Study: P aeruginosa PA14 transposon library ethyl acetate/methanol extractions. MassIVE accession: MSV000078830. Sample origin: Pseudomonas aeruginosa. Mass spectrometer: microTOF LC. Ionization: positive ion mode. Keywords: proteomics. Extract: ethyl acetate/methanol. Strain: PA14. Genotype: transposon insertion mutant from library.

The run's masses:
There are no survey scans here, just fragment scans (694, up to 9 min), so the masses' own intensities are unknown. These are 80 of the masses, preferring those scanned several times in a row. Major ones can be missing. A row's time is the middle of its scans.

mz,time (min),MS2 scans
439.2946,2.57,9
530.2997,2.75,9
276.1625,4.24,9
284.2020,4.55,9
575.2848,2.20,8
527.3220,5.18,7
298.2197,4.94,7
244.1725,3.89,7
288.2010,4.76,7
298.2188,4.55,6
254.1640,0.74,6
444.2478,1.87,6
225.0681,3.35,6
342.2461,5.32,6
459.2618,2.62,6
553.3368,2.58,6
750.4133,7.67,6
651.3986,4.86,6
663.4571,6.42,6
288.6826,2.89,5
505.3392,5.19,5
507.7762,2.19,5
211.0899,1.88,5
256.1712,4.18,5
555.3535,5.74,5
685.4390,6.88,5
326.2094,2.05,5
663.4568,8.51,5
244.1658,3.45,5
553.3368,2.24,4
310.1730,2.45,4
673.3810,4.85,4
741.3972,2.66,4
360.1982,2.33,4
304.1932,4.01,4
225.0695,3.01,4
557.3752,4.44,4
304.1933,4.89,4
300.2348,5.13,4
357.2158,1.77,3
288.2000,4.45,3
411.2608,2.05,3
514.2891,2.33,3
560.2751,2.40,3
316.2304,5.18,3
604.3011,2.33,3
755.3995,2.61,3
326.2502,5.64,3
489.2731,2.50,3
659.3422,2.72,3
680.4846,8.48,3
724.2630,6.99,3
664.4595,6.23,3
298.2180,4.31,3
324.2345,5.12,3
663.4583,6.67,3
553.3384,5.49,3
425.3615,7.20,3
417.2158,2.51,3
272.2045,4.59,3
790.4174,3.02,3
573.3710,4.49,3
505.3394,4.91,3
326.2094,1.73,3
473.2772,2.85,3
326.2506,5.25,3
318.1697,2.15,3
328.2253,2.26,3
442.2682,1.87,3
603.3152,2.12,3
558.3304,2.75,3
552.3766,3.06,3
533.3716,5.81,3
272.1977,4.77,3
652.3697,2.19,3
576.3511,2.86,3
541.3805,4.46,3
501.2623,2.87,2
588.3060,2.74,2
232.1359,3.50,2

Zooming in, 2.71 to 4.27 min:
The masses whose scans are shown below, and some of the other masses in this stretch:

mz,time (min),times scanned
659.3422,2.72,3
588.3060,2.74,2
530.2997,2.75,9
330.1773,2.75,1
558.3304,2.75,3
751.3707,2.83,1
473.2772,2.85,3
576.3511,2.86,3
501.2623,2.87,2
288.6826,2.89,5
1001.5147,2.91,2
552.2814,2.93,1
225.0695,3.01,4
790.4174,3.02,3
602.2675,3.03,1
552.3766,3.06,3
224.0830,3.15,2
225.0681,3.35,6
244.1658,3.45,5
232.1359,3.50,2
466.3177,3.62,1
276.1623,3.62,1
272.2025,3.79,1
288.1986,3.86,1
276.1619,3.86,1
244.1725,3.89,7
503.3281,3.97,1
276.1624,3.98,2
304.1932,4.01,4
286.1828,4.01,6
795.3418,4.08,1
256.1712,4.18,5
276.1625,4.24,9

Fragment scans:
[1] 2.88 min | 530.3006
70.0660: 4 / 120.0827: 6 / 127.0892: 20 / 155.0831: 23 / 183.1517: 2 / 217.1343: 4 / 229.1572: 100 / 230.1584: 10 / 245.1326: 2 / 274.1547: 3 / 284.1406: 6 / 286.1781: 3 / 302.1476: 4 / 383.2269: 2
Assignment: C27H40N5O6+; most likely C27H39N5O6 as [M+H]+. No structure assigned. Class: Polypeptides.
Candidates for C27H39N5O6 [M+H]+, with the chance of each: 49% CCC(C)C(NC(=O)C1CCCN1C(=O)C(Cc1ccccc1)NC(=O)C1CCCN1C(=O)CN)C(=O)O | 21% CC(C)CC(NC(=O)C1CCCN1C(=O)C(Cc1ccccc1)NC(=O)C1CCCN1C(=O)CN)C(=O)O | 30% other
Assigned peaks: 155.0831 C7H11N2O2+

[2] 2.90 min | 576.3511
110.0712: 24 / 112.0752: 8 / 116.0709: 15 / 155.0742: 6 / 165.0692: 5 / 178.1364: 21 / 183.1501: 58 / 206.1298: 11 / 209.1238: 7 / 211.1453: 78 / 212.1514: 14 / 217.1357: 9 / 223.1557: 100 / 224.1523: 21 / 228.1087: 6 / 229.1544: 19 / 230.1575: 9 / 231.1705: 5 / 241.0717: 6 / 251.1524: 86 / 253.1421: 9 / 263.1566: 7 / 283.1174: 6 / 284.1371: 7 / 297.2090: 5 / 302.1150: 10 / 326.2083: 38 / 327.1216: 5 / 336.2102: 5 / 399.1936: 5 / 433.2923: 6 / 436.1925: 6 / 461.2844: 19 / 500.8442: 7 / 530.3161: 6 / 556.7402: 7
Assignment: C28H46N7O6+; most likely C28H45N7O6 as [M+H]+. No structure assigned. Class: Polypeptides.
Candidates for C28H45N7O6 [M+H]+, with the chance of each: 18% CC(C)CC(NC(=O)C1CCCN1C(=O)C(CC(C)C)NC(=O)C(N)Cc1cnc[nH]1)C(=O)N1CCCC1C(=O)O | 7% CCC(C)C(NC(=O)C(N)Cc1cnc[nH]1)C(=O)N1CCCC1C(=O)NC(CC(C)C)C(=O)N1CCCC1C(=O)O (in silico) | 5% CCC(C)C(NC(=O)C1CCCN1C(=O)C(NC(=O)C(N)Cc1cnc[nH]1)C(C)CC)C(=O)N1CCCC1C(=O)O (in silico) | 3% CC(C)CC(N)C(=O)NC(Cc1cnc[nH]1)C(=O)N1CCCC1C(=O)NC(CC(C)C)C(=O)N1CCCC1C(=O)O (in silico) | 67% other
Assigned peaks: 110.0712 C5H8N3+ | 112.0752 C6H10NO+ | 116.0709 C5H10NO2+ | 165.0692 C13H9+ | 183.1501 C10H19N2O+ | 206.1298 C11H16N3O+ | 209.1238 C6H17N4O4+ | 211.1453 C11H19N2O2+ | 217.1357 C13H17N2O+ | 224.1523 C10H18N5O+ | 228.1087 C8H14N5O3+ | 229.1544 C11H21N2O3+ | 231.1705 C11H23N2O3+ | 263.1566 C18H19N2+ | 327.1216 C19H19O5+ | 399.1936 C22H27N2O5+ | 436.1925 C18H26N7O6+

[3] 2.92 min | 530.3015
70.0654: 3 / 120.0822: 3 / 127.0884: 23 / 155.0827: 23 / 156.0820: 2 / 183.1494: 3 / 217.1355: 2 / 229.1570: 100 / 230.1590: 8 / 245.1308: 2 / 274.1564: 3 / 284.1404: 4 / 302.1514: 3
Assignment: C27H40N5O6+; most likely C27H39N5O6 as [M+H]+. No structure assigned. Class: Polypeptides.
Candidates for C27H39N5O6 [M+H]+, with the chance of each: 49% CCC(C)C(NC(=O)C1CCCN1C(=O)C(Cc1ccccc1)NC(=O)C1CCCN1C(=O)CN)C(=O)O | 21% CC(C)CC(NC(=O)C1CCCN1C(=O)C(Cc1ccccc1)NC(=O)C1CCCN1C(=O)CN)C(=O)O | 30% other
Assigned peaks: 127.0884 C6H11N2O+ | 155.0827 C7H11N2O2+

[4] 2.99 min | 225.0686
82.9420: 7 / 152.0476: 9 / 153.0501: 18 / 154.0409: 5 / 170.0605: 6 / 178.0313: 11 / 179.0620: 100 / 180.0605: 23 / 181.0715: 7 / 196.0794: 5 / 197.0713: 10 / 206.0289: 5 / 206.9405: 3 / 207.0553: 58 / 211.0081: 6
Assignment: [M+H]+ of C13H8N2O2: phenazine-1-carboxylic acid, O=C(O)c1cccc2nc3ccccc3nc12.
Candidates for C13H8N2O2 [M+H]+, with the chance of each: 98% phenazine-1-carboxylic acid, O=C(O)c1cccc2nc3ccccc3nc12 | 2% other
Assigned peaks: 152.0476 C11H6N+ loss of C2H3NO2 | 170.0605 C11H8NO+ loss of C2HNO | 179.0620 C12H7N2+ loss of CH2O2 | 197.0713 C12H9N2O+ loss of CO | 207.0553 C13H7N2O+ loss of H2O

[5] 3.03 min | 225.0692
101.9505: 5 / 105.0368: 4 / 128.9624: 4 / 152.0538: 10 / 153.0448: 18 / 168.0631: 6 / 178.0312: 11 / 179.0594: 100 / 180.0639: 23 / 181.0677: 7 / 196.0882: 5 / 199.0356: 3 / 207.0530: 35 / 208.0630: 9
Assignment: [M+H]+ of C13H8N2O2: phenazine-1-carboxylic acid, O=C(O)c1cccc2nc3ccccc3nc12. Class: Diazanaphthalenes.
Candidates for C13H8N2O2 [M+H]+, with the chance of each: 97% phenazine-1-carboxylic acid, O=C(O)c1cccc2nc3ccccc3nc12 | 3% other
Assigned peaks: 179.0594 C12H7N2+ loss of CH2O2 | 207.0530 C13H7N2O+ loss of H2O

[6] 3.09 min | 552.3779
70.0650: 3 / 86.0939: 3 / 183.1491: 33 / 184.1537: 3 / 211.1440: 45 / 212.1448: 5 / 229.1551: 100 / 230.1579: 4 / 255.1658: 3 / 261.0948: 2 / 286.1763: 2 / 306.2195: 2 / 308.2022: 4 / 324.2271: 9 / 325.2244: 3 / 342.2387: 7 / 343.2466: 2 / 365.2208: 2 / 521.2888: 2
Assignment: C28H50N5O6+; most likely C28H49N5O6 as [M+H]+. No structure assigned.
Candidates for C28H49N5O6 [M+H]+, with the chance of each: 33% CC(C)CC(N)C(=O)N1CCCC1C(=O)NC(CC(C)C)C(=O)N1CCCC1C(=O)NC(CC(C)C)C(=O)O | 10% CCC(C)C(N)C(=O)N1CCCC1C(=O)NC(C(=O)N1CCCC1C(=O)NC(C(=O)O)C(C)CC)C(C)CC (in silico) | 57% other
Assigned peaks: 183.1491 C10H19N2O+ | 211.1440 C11H19N2O2+ | 229.1551 C11H21N2O3+

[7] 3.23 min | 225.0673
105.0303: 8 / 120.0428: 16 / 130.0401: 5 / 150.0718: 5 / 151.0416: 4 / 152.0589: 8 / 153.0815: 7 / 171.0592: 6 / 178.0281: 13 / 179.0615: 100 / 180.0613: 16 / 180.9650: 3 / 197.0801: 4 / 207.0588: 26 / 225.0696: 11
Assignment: [M+H]+ of C13H8N2O2: phenazine-1-carboxylic acid, O=C(O)c1cccc2nc3ccccc3nc12. Class: Diazanaphthalenes.
Candidates for C13H8N2O2 [M+H]+, with the chance of each: 90% phenazine-1-carboxylic acid, O=C(O)c1cccc2nc3ccccc3nc12 | 10% other
Assigned peaks: 120.0428 C7H6NO+ | 179.0615 C12H7N2+ loss of CH2O2

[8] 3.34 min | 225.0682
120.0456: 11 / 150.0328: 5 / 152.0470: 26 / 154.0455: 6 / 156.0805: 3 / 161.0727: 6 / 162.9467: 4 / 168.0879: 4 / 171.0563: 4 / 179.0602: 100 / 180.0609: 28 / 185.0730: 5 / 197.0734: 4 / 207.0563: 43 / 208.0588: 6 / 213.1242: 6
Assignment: [M+H]+ of C13H8N2O2: phenazine-1-carboxylic acid, O=C(O)c1cccc2nc3ccccc3nc12.
Candidates for C13H8N2O2 [M+H]+, with the chance of each: 97% phenazine-1-carboxylic acid, O=C(O)c1cccc2nc3ccccc3nc12 | 3% other
Assigned peaks: 120.0456 C7H6NO+ | 171.0563 C10H7N2O+ loss of C3H2O | 179.0602 C12H7N2+ loss of CH2O2 | 207.0563 C13H7N2O+ loss of H2O

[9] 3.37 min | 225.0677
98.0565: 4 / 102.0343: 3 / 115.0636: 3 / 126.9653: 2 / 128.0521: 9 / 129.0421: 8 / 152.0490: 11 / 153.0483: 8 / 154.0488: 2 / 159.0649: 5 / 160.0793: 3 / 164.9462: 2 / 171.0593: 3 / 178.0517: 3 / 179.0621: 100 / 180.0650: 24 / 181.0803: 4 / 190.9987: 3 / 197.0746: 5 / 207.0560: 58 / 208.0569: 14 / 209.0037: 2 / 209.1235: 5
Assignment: [M+H]+ of C13H8N2O2: phenazine-1-carboxylic acid, O=C(O)c1cccc2nc3ccccc3nc12. Class: Diazanaphthalenes.
Candidates for C13H8N2O2 [M+H]+, with the chance of each: 98% phenazine-1-carboxylic acid, O=C(O)c1cccc2nc3ccccc3nc12 | 2% other
Assigned peaks: 152.0490 C11H6N+ loss of C2H3NO2 | 179.0621 C12H7N2+ loss of CH2O2 | 207.0560 C13H7N2O+ loss of H2O

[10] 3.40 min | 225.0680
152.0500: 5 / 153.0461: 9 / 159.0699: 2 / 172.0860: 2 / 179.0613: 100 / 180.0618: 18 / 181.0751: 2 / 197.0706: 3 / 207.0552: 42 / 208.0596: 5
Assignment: [M+H]+ of C13H8N2O2: phenazine-1-carboxylic acid, O=C(O)c1cccc2nc3ccccc3nc12.
Candidates for C13H8N2O2 [M+H]+, with the chance of each: 96% phenazine-1-carboxylic acid, O=C(O)c1cccc2nc3ccccc3nc12 | 4% other
Assigned peaks: 152.0500 C11H6N+ loss of C2H3NO2 | 179.0613 C12H7N2+ loss of CH2O2 | 207.0552 C13H7N2O+ loss of H2O

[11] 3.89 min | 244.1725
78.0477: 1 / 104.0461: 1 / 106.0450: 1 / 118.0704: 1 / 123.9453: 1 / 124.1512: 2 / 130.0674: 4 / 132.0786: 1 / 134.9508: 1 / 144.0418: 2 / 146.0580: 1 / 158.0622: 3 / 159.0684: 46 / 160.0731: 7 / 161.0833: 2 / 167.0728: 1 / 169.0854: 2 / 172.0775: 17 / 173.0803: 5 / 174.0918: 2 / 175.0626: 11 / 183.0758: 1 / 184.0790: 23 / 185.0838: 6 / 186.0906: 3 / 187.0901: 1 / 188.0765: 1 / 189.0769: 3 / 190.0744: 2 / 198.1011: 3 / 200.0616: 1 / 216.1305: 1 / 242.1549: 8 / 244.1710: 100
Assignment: [M+H]+ of C16H21NO: HHQ, CCCCCCCc1cc(=O)c2ccccc2[nH]1. Class: Quinolines and derivatives.
Candidates for C16H21NO [M+H]+, with the chance of each: 93% HHQ, CCCCCCCc1cc(=O)c2ccccc2[nH]1 | 7% other
Assigned peaks: 172.0775 C11H10NO+ (*CCc1cc(=O)c2ccccc2[nH]1) | 174.0918 C11H12NO+ (*CCc1cc(=O)c2ccccc2[nH]1) | 186.0906 C12H12NO+ (*CCCc1cc(=O)c2ccccc2[nH]1) | 244.1710 precursor

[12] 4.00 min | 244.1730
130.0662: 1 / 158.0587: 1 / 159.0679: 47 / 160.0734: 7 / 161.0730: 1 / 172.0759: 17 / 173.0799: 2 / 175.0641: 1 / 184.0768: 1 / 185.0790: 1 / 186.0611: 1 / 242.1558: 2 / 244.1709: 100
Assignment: [M+H]+ of C16H21NO: HHQ, CCCCCCCc1cc(=O)c2ccccc2[nH]1. Class: Quinolines and derivatives.
Candidates for C16H21NO [M+H]+, with the chance of each: 98% HHQ, CCCCCCCc1cc(=O)c2ccccc2[nH]1 | 2% other
Assigned peaks: 172.0759 C11H10NO+ (*CCc1cc(=O)c2ccccc2[nH]1) | 244.1709 precursor

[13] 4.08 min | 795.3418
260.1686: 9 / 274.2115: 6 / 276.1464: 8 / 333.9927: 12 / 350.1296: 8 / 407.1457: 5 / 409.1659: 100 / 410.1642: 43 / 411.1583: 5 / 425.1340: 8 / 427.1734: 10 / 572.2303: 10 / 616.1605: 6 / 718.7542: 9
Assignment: Ion formula probably C44H52NaO12+. Another ion of the same compound would help confirm this.

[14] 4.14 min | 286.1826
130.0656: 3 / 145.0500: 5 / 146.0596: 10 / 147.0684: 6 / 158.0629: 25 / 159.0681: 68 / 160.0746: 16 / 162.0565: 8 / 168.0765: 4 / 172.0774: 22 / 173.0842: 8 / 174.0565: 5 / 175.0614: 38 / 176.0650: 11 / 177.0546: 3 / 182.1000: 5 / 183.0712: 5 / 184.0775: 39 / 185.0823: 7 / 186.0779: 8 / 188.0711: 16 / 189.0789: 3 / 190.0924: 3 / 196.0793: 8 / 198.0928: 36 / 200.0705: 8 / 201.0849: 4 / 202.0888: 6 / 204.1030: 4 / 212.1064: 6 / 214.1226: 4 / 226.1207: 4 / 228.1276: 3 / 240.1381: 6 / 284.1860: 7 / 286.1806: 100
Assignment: [M+H]+ of C18H23NO2; best candidate, uncertain: 1-hydroxy-2-(non-1-en-1-yl)quinolin-4-one, CCCCCCCC=Cc1cc(=O)c2ccccc2n1O. Class: Quinolines and derivatives.
Candidates for C18H23NO2 [M+H]+, with the chance of each: 56% 1-hydroxy-2-(non-1-en-1-yl)quinolin-4-one, CCCCCCCC=Cc1cc(=O)c2ccccc2n1O | 17% CCCCCC=CCc1c(C)c(O)c2ccccc2[n+]1[O-] | 27% other
Assigned peaks: 130.0656 C9H8N+ | 146.0596 C9H8NO+ | 160.0746 C10H10NO+ | 162.0565 C9H8NO2+ | 172.0774 C11H10NO+ | 174.0565 C10H8NO2+ | 184.0775 C12H10NO+ | 188.0711 C11H10NO2+ loss of C7H14 | 198.0928 C13H12NO+ loss of C5H12O | 200.0705 C12H10NO2+ loss of C6H14 | 204.1030 C12H14NO2+ loss of C6H10 | 212.1064 C14H14NO+ loss of C4H10O | 214.1226 C14H16NO+ loss of C4H8O | 226.1207 C15H16NO+ loss of C3H8O | 240.1381 C16H18NO+ loss of C2H6O | 286.1806 precursor

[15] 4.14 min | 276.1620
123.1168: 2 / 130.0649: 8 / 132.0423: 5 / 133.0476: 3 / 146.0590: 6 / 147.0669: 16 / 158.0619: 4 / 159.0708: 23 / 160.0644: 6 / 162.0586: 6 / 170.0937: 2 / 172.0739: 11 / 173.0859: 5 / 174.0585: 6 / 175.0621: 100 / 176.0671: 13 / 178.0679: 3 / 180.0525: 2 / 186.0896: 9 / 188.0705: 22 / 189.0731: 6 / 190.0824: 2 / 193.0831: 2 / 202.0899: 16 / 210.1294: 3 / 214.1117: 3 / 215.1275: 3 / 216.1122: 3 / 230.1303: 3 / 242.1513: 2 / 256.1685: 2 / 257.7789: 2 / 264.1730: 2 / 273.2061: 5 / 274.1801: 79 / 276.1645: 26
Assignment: Ion formula probably C16H22NO3+. A better scan would help confirm this.
Assigned peaks: 130.0649 C9H8N+ | 146.0590 C9H8NO+ | 172.0739 C11H10NO+ | 186.0896 C12H12NO+ loss of C4H10O2 | 188.0705 C11H10NO2+ loss of C5H12O

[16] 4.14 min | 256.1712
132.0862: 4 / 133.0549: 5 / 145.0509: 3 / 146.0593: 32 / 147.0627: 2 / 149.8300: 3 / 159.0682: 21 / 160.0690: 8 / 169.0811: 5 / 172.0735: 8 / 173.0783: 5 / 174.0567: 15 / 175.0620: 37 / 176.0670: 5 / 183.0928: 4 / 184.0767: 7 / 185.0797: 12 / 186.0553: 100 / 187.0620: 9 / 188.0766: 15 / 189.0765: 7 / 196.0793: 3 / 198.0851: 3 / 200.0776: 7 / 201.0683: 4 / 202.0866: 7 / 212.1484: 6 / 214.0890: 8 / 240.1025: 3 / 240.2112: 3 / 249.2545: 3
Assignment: Ion formula probably C17H22NO+. Much of the strong signal is not assigned to this ion.

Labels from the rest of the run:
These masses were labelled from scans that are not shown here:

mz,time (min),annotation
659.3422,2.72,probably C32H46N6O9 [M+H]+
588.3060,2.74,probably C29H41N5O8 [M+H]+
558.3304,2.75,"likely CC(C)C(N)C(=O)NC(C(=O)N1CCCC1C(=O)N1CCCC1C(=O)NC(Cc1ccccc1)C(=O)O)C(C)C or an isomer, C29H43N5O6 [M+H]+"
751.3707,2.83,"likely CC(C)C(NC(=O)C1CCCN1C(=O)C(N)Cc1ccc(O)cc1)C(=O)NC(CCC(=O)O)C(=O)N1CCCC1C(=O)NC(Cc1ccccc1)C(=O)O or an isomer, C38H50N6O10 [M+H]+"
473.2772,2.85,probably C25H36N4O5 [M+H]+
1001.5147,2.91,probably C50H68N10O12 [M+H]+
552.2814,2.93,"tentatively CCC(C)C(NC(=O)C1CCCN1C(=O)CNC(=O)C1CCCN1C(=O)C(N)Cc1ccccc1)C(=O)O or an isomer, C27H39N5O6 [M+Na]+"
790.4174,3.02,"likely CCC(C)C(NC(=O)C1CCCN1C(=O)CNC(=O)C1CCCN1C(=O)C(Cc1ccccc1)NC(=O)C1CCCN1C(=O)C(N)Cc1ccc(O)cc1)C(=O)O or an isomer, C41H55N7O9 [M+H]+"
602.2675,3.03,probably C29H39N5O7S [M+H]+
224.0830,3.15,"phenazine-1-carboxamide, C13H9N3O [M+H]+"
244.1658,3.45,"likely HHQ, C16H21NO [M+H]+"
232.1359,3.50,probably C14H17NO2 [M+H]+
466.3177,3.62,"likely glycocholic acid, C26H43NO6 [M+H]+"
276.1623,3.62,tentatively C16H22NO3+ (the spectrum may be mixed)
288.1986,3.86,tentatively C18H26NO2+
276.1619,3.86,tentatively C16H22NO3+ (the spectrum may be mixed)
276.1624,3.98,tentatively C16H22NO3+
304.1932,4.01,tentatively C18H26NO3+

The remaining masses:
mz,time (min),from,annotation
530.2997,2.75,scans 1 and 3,probably C27H39N5O6 [M+H]+
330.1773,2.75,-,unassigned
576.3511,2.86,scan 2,probably C28H45N7O6 [M+H]+
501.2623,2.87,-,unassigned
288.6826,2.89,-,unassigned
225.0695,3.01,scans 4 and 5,"phenazine-1-carboxylic acid, C13H8N2O2 [M+H]+"
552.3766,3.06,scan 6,probably C28H49N5O6 [M+H]+
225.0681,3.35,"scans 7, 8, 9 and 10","phenazine-1-carboxylic acid, C13H8N2O2 [M+H]+"
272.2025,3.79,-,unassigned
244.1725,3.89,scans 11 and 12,"HHQ, C16H21NO [M+H]+"
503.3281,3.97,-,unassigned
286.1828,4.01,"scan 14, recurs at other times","tentatively 1-hydroxy-2-(non-1-en-1-yl)quinolin-4-one, C18H23NO2 [M+H]+ (perhaps background, or a peak's tail)"
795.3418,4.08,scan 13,tentatively C44H52NaO12+
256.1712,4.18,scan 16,tentatively C17H22NO+ (the spectrum may be mixed)
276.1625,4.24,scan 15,tentatively C16H22NO3+